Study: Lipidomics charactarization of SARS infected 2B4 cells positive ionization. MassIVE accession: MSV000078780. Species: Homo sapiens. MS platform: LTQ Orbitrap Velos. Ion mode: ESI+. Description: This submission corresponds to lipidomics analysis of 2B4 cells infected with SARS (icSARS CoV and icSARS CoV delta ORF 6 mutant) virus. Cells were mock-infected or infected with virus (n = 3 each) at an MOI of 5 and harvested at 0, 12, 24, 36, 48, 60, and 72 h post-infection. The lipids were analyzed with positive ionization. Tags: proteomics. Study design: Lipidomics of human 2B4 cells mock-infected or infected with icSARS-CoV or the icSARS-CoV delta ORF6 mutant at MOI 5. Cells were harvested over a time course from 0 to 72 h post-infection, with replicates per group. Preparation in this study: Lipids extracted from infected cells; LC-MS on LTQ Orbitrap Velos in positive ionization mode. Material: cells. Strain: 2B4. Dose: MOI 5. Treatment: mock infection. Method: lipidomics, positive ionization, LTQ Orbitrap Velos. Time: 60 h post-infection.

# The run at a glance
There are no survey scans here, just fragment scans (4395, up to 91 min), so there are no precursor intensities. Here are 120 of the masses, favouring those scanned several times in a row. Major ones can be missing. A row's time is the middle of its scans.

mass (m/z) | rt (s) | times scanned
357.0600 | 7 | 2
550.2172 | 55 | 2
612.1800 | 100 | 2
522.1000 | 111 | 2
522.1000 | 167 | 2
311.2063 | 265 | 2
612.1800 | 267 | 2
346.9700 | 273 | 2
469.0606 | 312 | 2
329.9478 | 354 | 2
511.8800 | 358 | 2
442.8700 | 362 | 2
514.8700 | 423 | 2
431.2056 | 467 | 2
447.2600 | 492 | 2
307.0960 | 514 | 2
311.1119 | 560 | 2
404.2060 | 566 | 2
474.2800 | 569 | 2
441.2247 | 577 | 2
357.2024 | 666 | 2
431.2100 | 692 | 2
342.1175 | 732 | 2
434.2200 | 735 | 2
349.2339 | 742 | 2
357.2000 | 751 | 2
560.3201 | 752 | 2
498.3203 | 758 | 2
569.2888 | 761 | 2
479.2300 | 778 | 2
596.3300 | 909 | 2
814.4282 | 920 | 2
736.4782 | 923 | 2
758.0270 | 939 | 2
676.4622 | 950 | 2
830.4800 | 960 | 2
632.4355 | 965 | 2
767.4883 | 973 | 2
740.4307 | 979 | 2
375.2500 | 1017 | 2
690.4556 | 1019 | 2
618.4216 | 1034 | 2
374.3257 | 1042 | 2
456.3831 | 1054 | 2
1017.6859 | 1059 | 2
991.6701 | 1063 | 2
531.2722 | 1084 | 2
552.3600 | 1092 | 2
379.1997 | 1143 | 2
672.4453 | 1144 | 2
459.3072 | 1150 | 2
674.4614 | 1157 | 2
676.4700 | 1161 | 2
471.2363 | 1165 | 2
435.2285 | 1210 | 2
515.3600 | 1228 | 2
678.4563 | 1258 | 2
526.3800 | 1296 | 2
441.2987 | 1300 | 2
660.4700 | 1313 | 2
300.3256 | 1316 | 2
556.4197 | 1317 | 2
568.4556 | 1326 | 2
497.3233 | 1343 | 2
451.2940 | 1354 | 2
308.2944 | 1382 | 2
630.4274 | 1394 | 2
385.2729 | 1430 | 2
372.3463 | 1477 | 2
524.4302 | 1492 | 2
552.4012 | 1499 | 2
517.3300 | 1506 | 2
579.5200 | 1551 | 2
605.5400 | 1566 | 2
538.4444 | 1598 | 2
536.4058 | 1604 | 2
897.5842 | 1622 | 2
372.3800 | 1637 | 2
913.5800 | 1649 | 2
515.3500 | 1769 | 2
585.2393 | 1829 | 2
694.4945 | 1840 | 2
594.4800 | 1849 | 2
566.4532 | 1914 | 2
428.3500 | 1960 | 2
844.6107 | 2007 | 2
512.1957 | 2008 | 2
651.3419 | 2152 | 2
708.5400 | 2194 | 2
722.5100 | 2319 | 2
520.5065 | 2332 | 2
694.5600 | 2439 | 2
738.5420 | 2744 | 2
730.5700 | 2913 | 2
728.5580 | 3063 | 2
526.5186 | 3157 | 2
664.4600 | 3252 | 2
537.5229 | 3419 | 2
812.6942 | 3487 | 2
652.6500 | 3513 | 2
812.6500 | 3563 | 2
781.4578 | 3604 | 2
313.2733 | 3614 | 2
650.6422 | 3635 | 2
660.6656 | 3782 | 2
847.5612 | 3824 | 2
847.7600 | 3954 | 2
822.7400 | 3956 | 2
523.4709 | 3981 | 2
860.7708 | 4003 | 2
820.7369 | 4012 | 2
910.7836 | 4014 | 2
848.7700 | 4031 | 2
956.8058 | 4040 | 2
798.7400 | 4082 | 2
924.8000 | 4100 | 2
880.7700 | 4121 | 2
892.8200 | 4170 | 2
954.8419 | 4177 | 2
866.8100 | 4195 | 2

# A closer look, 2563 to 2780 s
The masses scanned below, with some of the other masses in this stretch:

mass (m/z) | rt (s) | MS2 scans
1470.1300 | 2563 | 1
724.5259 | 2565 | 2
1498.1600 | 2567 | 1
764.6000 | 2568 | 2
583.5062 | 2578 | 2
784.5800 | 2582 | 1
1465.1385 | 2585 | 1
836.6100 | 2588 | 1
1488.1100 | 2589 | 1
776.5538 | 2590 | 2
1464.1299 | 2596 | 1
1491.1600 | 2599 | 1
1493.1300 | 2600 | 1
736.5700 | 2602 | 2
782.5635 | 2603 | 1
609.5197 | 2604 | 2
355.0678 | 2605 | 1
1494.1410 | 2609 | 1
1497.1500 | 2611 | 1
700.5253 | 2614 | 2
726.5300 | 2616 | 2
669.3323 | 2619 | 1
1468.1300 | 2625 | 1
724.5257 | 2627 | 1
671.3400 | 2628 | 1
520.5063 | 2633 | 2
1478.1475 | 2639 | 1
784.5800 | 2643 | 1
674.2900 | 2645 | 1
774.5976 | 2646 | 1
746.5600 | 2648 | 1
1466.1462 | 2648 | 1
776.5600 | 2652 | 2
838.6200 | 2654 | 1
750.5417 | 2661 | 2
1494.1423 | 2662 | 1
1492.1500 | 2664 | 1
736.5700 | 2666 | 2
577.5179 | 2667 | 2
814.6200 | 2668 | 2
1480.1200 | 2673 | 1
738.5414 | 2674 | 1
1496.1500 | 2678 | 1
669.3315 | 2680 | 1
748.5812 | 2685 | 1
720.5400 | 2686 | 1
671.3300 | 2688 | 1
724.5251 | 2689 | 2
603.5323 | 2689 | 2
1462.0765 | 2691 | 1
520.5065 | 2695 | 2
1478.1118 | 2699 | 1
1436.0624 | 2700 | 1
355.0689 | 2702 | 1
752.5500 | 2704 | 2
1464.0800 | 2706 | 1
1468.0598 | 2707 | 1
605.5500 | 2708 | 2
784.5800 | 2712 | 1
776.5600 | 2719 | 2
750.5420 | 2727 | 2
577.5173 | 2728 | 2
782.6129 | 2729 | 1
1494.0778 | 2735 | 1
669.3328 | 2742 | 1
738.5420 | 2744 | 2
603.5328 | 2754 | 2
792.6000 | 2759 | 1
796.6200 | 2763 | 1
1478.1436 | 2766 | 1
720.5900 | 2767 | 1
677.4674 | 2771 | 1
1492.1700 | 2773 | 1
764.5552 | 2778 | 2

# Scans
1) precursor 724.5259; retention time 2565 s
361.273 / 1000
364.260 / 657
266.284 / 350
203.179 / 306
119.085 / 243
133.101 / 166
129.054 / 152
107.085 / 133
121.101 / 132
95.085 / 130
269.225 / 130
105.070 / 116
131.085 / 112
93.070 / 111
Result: Composition C41H75NO7P+; not identified further. (p = 1.00). Class: Glycerophospholipids.
Annotated peaks:
364.260: C18H39NO4P+
361.273: C23H37O3+
269.225: C20H29+
266.284: C18H36N+
203.179: C15H23+
133.101: C10H13+
131.085: C10H11+
129.054: C6H9O3+
121.101: C9H13+
119.085: C9H11+
107.085: C8H11+
105.070: C8H9+
95.085: C7H11+
93.070: C7H9+

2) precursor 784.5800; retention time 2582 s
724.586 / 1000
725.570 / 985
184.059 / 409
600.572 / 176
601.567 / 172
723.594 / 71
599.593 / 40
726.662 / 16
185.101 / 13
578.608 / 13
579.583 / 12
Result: Best ion formula, uncertain: C44H83NO8P+.

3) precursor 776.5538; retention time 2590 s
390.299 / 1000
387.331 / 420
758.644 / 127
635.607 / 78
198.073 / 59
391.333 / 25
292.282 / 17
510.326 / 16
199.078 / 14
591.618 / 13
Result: Composition C45H79NO7P+; not identified further. (p = 0.97). Class: Glycerophospholipids. This scan alone may not settle the call.
Annotated peaks:
390.299: C24H40NO3+

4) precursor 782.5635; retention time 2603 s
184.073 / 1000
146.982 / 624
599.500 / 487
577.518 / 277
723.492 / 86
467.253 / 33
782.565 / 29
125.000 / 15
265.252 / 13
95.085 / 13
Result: Composition C42H82NNaO8P+; not identified further. (p = 0.97). Class: Glycerophospholipids.
Annotated peaks:
782.565: C42H82NNaO8P+ (precursor)
723.492: C39H73NaO8P+ loss of C3H9N
146.982: C2H5NaO4P+

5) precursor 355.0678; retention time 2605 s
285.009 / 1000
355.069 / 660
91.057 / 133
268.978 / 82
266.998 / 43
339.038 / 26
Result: Likely siloxane background ion. (p = 0.95)

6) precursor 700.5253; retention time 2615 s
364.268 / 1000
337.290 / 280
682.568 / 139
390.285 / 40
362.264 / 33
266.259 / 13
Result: Best ion formula, uncertain: C39H75NO7P+.

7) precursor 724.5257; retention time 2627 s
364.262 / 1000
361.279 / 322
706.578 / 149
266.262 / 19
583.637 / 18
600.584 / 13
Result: Composition C41H75NO7P+; not identified further. (p = 0.93) Class: Glycerophospholipids.

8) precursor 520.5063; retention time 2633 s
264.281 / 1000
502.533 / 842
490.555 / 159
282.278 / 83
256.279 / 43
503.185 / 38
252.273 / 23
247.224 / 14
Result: Composition C34H66NO2+; not identified further. This scan alone may not settle the call. Much of the strong signal is not assigned to this ion.

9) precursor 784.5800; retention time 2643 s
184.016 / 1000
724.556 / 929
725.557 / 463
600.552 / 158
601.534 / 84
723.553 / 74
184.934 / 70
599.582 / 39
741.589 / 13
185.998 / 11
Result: Best ion formula, uncertain: C44H83NO8P+. This scan alone may not settle the call. Much of the strong signal is not assigned to this ion.

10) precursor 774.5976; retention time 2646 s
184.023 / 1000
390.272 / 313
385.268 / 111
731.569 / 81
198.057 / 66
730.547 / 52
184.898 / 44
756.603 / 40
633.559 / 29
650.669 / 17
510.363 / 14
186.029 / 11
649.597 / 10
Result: Best ion formula, uncertain: C43H85NO8P+. This scan alone may not settle the call. (p = 0.70).
Annotated peaks:
184.023: C7H6NO5+

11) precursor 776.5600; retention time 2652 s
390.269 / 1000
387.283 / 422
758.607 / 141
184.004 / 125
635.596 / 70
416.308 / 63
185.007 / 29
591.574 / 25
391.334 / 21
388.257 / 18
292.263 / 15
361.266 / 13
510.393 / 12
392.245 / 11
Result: Best ion formula, uncertain: C45H79NO7P+. This scan alone may not settle the call. (p = 0.71)

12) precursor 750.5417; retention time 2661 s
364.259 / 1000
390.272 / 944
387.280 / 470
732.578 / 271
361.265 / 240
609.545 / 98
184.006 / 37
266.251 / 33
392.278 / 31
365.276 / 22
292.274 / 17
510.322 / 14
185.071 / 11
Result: Composition C43H77NO7P+; not identified further. (p = 0.98). Class: Glycerophospholipids.
Annotated peaks:
364.259: C18H39NO4P+

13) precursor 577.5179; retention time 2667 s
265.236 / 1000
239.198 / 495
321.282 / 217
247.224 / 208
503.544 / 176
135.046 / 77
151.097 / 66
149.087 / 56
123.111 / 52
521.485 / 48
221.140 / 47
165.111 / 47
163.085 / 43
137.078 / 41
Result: Composition C37H69O4+; not identified further. This scan alone may not settle the call. Much of the strong signal is not assigned to this ion.

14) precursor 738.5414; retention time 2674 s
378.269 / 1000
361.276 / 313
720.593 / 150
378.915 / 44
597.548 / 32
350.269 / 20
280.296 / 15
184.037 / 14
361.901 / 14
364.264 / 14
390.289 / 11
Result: Best ion formula, uncertain: C42H77NO7P+. (p = 0.83). Class: Glycerophospholipids.
Annotated peaks:
361.276: C26H35N+•

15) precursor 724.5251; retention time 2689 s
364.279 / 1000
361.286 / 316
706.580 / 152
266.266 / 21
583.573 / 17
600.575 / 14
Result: Best ion formula, uncertain: C41H75NO7P+. This scan alone may not settle the call.

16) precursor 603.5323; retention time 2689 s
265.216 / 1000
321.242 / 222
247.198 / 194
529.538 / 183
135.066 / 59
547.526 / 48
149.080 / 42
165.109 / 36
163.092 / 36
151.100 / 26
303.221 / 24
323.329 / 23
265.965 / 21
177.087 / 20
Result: Best ion formula, uncertain: C39H71O4+. This scan alone may not settle the call. (p = 0.76).
Annotated peaks:
321.242: C20H33O3+
265.216: C17H29O2+
135.066: C5H11O4+

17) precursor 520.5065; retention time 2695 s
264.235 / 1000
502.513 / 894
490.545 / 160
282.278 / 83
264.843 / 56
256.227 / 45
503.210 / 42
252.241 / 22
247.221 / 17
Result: Composition C34H66NO2+; not identified further. This scan alone may not settle the call. Much of the strong signal is not assigned to this ion.

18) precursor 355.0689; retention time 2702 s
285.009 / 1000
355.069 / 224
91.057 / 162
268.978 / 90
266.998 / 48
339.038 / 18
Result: Likely siloxane background ion. (p = 0.95)

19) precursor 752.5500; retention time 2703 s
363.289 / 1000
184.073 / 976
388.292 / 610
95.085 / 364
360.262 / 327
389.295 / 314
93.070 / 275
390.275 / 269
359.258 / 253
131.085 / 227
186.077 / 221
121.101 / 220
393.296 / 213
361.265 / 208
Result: Best ion formula, uncertain: C43H77NO7P+. The selected precursor is its M+2 isotope peak. (p = 0.69)

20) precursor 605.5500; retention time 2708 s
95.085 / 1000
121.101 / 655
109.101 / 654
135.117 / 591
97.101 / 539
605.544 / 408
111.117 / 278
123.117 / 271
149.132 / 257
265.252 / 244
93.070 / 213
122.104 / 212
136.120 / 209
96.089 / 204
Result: Composition C39H73O4+; not identified further. (p = 1.00). Class: Glycerolipids.
Annotated peaks:
605.544: C39H73O4+ (precursor)
265.252: C18H33O+
149.132: C11H17+
135.117: C10H15+
123.117: C9H15+
121.101: C9H13+
111.117: C8H15+
109.101: C8H13+
97.101: C7H13+
95.085: C7H11+
93.070: C7H9+

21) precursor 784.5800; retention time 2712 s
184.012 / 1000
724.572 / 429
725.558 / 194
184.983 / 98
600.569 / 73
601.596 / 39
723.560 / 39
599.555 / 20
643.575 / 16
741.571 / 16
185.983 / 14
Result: Best ion formula, uncertain: C44H83NO8P+. This scan alone may not settle the call.

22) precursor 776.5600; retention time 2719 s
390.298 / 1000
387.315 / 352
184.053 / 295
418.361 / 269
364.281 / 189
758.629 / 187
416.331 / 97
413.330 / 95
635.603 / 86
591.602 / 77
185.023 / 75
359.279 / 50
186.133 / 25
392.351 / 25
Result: Composition C45H79NO7P+; not identified further. (p = 0.93). Class: Glycerophospholipids. This scan alone may not settle the call.
Annotated peaks:
416.331: C30H42N+
390.298: C24H40NO3+

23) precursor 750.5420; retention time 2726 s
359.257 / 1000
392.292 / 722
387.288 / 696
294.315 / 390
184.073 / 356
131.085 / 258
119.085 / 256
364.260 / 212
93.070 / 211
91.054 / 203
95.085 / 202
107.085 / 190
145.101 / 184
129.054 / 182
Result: Composition C43H77NO7P+; not identified further. (p = 1.00). Class: Glycerophospholipids.
Annotated peaks:
392.292: C20H43NO4P+
387.288: C25H39O3+
364.260: C18H39NO4P+
359.257: C23H35O3+
294.315: C20H40N+
184.073: C5H15NO4P+
145.101: C11H13+
131.085: C10H11+
129.054: C6H9O3+
119.085: C9H11+
107.085: C8H11+
95.085: C7H11+
93.070: C7H9+
91.054: C7H7+

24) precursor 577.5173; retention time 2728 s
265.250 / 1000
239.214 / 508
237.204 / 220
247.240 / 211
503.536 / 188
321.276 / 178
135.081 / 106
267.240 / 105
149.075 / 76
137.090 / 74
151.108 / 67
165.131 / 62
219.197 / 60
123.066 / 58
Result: Composition C37H69O4+; not identified further. This scan alone may not settle the call.

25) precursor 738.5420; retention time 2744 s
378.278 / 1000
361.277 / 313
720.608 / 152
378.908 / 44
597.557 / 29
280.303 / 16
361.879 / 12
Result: Best ion formula, uncertain: C42H77NO7P+. (p = 0.72).
Annotated peaks:
361.277: C26H35N+•

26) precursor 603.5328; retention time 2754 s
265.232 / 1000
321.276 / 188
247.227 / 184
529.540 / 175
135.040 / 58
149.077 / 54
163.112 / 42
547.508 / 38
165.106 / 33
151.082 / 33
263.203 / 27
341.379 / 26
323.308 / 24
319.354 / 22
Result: Composition C39H71O4+; not identified further. This scan alone may not settle the call. Much of the strong signal is not assigned to this ion.

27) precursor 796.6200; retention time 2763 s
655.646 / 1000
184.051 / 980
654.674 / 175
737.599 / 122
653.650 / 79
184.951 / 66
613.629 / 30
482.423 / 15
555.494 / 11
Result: Best ion formula, uncertain: C46H87NO7P+.

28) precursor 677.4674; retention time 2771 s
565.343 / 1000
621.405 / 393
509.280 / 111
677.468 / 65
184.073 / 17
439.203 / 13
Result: Best ion formula, uncertain: C43H66O4P+. (p = 0.52).
Annotated peaks:
677.468: C43H66O4P+ (precursor)
621.405: C39H58O4P+ loss of C4H8
565.343: C35H50O4P+
509.280: C31H42O4P+

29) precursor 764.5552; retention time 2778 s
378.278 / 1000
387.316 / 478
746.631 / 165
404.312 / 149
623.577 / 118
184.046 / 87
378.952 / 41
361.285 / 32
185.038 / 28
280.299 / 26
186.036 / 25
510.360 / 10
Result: Best ion formula, uncertain: C44H79NO7P+. (p = 0.78). Class: Glycerophospholipids. This scan alone may not settle the call.
Annotated peaks:
623.577: C43H75O2+
378.278: C26H36NO+

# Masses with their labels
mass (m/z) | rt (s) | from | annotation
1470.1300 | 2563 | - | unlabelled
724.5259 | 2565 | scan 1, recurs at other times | C41H75NO7P+ (perhaps background, or a peak's tail)
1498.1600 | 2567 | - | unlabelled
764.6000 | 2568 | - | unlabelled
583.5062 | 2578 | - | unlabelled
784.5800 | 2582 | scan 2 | tentatively C44H83NO8P+
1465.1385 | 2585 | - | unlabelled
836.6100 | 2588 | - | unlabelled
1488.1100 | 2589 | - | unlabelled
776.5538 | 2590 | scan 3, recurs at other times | probably C45H79NO7P+ (perhaps background, or a peak's tail)
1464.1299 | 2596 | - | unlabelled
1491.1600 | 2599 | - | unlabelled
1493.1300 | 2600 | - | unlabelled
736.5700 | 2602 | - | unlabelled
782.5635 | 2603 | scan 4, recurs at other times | C42H82NNaO8P+ (perhaps background, or a peak's tail)
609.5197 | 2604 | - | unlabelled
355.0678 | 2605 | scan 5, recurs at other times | probably a siloxane background ion (perhaps background, or a peak's tail)
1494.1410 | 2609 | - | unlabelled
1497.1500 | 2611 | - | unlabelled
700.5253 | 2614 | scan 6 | tentatively C39H75NO7P+
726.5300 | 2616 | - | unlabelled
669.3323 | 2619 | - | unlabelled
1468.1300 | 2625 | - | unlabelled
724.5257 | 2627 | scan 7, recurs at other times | C41H75NO7P+ (perhaps background, or a peak's tail)
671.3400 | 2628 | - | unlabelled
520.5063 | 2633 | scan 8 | probably C34H66NO2+ (the spectrum may be mixed)
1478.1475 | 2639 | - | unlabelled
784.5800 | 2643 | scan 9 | tentatively C44H83NO8P+ (the spectrum may be mixed)
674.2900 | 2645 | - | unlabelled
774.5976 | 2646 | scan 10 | tentatively C43H85NO8P+
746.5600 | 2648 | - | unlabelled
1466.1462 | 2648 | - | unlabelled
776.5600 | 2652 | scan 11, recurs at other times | tentatively C45H79NO7P+ (perhaps background, or a peak's tail)
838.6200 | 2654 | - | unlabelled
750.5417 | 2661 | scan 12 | C43H77NO7P+
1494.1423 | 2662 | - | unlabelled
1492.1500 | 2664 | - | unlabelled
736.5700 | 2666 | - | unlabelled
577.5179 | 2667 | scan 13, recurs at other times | probably C37H69O4+ (the spectrum may be mixed) (perhaps background, or a peak's tail)
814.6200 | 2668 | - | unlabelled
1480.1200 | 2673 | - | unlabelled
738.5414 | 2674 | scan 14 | tentatively C42H77NO7P+
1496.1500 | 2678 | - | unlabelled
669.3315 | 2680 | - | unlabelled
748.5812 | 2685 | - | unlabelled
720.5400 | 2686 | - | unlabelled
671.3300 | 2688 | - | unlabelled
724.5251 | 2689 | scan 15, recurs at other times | tentatively C41H75NO7P+ (perhaps background, or a peak's tail)
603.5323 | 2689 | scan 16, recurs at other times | tentatively C39H71O4+ (perhaps background, or a peak's tail)
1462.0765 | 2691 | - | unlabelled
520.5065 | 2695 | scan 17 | probably C34H66NO2+ (the spectrum may be mixed)
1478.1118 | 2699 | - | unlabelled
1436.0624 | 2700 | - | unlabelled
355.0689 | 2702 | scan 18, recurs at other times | probably a siloxane background ion (perhaps background, or a peak's tail)
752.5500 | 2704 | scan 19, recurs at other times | perhaps an isotope peak of C43H77NO7P+ (perhaps background, or a peak's tail)
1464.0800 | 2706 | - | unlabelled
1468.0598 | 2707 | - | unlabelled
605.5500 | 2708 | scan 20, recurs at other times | C39H73O4+ (perhaps background, or a peak's tail)
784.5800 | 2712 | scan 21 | tentatively C44H83NO8P+
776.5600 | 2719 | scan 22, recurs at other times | probably C45H79NO7P+ (perhaps background, or a peak's tail)
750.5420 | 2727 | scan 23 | C43H77NO7P+
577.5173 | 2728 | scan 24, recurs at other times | probably C37H69O4+ (perhaps background, or a peak's tail)
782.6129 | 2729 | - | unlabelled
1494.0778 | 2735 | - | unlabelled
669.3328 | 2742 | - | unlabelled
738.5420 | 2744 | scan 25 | tentatively C42H77NO7P+
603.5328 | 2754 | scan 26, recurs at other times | probably C39H71O4+ (the spectrum may be mixed) (perhaps background, or a peak's tail)
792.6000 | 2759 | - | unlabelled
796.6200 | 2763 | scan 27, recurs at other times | tentatively C46H87NO7P+ (perhaps background, or a peak's tail)
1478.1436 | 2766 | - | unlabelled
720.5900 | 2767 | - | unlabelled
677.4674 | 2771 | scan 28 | tentatively C43H66O4P+
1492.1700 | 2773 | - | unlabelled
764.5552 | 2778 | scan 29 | tentatively C44H79NO7P+